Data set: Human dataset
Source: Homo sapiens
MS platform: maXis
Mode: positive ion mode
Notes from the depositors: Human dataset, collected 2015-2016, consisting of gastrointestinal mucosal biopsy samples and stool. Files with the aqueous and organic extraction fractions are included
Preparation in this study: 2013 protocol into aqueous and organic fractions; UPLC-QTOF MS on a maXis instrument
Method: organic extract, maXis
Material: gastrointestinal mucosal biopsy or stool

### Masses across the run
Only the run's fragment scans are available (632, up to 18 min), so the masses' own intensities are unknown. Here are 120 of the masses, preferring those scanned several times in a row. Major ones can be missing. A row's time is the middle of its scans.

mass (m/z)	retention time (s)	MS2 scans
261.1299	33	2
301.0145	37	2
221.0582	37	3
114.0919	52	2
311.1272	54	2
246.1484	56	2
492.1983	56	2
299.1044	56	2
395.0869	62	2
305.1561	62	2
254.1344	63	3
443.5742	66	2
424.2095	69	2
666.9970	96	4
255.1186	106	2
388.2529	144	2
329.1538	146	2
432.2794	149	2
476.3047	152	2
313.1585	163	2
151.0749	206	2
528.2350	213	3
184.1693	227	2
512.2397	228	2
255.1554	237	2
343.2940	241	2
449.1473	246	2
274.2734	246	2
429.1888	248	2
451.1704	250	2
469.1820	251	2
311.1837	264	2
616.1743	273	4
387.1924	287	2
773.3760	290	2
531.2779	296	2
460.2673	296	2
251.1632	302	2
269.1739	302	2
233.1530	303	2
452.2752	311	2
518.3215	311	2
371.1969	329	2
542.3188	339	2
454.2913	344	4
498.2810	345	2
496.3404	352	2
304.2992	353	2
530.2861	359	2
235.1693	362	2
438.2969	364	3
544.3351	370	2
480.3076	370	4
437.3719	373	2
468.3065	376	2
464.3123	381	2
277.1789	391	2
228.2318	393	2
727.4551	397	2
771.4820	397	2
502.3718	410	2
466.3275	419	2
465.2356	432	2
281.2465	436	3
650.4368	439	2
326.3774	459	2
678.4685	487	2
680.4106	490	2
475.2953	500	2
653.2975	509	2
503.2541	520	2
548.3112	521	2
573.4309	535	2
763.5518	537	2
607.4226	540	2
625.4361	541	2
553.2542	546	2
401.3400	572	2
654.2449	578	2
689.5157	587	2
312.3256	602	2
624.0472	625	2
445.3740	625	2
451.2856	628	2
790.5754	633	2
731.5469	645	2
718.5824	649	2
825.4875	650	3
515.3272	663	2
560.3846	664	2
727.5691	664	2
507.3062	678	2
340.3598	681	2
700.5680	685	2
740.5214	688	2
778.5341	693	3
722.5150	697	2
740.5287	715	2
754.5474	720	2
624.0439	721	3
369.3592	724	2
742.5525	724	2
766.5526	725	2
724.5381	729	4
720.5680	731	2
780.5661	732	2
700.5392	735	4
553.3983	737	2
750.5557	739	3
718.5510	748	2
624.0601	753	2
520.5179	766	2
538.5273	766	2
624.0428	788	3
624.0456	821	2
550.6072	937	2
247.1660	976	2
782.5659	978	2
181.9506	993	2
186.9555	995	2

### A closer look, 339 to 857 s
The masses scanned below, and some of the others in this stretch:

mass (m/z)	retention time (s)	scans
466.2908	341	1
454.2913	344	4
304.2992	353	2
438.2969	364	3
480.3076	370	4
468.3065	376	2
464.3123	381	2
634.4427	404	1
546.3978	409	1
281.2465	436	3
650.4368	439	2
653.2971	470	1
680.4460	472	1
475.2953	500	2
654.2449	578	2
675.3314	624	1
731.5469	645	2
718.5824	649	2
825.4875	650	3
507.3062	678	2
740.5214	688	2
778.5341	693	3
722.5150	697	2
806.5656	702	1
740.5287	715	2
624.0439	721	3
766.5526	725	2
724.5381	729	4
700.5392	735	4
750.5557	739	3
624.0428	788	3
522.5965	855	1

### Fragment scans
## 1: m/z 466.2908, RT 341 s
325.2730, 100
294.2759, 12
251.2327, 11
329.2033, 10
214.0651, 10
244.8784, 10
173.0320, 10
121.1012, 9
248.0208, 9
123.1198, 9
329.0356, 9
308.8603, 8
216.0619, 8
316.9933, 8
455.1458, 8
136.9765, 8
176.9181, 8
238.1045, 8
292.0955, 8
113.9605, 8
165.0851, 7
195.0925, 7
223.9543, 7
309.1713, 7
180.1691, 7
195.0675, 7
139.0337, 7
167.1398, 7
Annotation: Composition C22H45NO7P+; not identified further. Class: Glycerophospholipids.
Peaks:
- 121.1012: C9H13+
- 216.0619: C5H15NO6P+
- 294.2759: C19H36NO+
- 325.2730: C20H37O3+

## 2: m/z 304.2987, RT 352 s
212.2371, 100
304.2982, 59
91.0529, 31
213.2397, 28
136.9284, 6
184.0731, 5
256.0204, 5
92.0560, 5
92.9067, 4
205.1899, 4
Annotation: Composition C21H38N+; not identified further. Class: Benzene and substituted derivatives. A better scan would help confirm this.
Peaks:
- 91.0529: C7H7+
- 212.2371: C14H30N+ loss of C7H8
- 304.2982: C21H38N+ (precursor)

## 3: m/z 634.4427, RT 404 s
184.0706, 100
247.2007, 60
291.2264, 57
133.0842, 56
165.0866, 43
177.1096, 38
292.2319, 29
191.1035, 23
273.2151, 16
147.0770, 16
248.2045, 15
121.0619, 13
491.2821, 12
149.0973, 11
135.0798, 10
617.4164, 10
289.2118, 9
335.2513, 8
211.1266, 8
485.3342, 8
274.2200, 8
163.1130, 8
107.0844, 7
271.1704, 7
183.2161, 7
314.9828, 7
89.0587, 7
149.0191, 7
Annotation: Lipid: PC 25:1 (C33H64NO8P, [M+H]+). Only the total of carbons and double bonds is known.
Peaks:
- 107.0844: C8H11+
- 135.0798: C9H11O+
- 271.1704: C18H23O2+
- 617.4164: C33H62O8P+ loss of NH3

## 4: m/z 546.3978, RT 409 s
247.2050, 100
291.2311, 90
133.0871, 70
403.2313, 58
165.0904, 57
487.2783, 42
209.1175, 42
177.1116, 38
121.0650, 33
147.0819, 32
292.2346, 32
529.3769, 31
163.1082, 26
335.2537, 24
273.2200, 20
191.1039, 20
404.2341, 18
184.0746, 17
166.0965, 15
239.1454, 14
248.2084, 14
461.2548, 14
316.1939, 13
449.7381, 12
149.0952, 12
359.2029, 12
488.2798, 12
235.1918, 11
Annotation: Composition C29H56NO8+; not identified further.
Peaks:
- 121.0650: C8H9O+
- 149.0952: C10H13O+
- 165.0904: C10H13O2+
- 184.0746: C12H10NO+
- 209.1175: C12H17O3+
- 247.2050: C17H27O+
- 273.2200: C19H29O+
- 291.2311: C19H31O2+
- 359.2029: C18H31O7+
- 403.2313: C20H35O8+

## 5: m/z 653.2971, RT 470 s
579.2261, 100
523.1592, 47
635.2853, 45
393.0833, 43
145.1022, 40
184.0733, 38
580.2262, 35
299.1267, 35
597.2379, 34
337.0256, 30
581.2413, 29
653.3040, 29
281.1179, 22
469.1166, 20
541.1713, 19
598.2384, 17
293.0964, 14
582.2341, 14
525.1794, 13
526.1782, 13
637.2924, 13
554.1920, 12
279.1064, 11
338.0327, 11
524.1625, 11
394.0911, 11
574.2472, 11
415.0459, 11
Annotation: Formula only (level 4): C34H41FN4O8, [M+H]+.
Peaks:
- 145.1022: C8H14FO+
- 469.1166: C22H18FN4O7+
- 523.1592: C26H24FN4O7+
- 541.1713: C26H26FN4O8+
- 554.1920: C28H29FN3O8+ loss of C6H13N
- 579.2261: C30H32FN4O7+ loss of C4H10O
- 581.2413: C30H34FN4O7+ loss of C4H8O
- 597.2379: C30H34FN4O8+ loss of C4H8
- 635.2853: C34H40FN4O7+ loss of H2O
- 653.3040: C34H42FN4O8+ (precursor)

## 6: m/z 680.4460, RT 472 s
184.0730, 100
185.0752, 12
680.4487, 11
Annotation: Composition C34H67NO10P+; not identified further. Class: Glycerophospholipids.
Peaks:
- 184.0730: C5H15NO4P+
- 680.4487: C34H67NO10P+ (precursor)

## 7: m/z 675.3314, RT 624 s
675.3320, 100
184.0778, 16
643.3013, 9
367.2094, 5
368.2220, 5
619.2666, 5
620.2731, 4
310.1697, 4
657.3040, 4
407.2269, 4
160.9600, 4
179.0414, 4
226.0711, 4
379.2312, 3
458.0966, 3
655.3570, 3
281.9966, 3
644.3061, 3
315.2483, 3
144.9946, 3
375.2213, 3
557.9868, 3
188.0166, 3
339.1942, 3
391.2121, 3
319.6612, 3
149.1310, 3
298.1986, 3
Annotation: Mass differences fit CH4O to 643.3013, C4H8 to 619.2666.

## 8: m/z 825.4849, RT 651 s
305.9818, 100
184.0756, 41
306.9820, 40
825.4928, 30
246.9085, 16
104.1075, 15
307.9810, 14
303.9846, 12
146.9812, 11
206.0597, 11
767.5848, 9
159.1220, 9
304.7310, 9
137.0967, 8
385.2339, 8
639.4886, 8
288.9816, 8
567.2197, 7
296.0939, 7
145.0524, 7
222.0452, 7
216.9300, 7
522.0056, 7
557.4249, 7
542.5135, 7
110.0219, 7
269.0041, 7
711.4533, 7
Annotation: Low-mass fragments fit 137.0967 C9H13O+, 104.1075 C5H14NO+.

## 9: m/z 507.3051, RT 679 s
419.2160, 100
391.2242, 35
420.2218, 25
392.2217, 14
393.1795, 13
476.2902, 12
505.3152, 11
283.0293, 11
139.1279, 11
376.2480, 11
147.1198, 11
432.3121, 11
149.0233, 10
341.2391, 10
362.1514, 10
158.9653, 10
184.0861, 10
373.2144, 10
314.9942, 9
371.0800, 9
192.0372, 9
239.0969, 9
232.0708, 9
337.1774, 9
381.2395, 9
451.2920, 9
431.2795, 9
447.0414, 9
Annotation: Formula candidates: C27H43N2O7+, score 0.09.

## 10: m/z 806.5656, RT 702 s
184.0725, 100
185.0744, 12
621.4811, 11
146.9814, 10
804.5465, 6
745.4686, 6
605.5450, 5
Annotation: C46H81NO8P+; most likely C46H80NO8P as [M+H]+. No structure assigned. Class: Glycerophospholipids.
Peaks:
- 184.0725: C5H15NO4P+

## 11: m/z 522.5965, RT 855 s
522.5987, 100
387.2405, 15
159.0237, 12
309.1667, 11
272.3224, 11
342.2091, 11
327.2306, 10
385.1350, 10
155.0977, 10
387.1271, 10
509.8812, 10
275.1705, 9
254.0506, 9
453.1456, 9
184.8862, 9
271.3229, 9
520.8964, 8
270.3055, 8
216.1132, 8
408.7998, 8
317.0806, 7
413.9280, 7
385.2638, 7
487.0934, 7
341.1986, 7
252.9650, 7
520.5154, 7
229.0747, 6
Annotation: Ion formula probably C36H76N+.

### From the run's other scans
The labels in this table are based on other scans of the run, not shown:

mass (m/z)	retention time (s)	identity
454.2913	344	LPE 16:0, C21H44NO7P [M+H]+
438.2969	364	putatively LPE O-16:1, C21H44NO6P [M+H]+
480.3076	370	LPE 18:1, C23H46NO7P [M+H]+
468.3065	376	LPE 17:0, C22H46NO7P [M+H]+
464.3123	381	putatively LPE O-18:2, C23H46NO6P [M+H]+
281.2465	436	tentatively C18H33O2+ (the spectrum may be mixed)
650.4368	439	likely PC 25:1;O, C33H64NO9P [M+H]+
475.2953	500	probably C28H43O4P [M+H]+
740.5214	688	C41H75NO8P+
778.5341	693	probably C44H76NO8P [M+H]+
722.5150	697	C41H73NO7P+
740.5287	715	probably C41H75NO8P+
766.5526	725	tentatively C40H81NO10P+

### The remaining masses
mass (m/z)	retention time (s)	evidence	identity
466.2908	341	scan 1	C22H45NO7P+
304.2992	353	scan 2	probably C21H38N+
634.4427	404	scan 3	PC 25:1, C33H64NO8P [M+H]+
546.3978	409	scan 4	C29H56NO8+
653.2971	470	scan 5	probably C34H41FN4O8 [M+H]+
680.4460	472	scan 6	C34H67NO10P+
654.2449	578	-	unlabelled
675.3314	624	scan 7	unlabelled
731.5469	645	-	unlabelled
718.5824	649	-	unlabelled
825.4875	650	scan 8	unlabelled
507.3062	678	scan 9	unlabelled
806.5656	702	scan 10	probably C46H80NO8P [M+H]+
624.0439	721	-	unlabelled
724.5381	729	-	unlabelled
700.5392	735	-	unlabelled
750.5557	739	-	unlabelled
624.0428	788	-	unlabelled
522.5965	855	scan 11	tentatively C36H76N+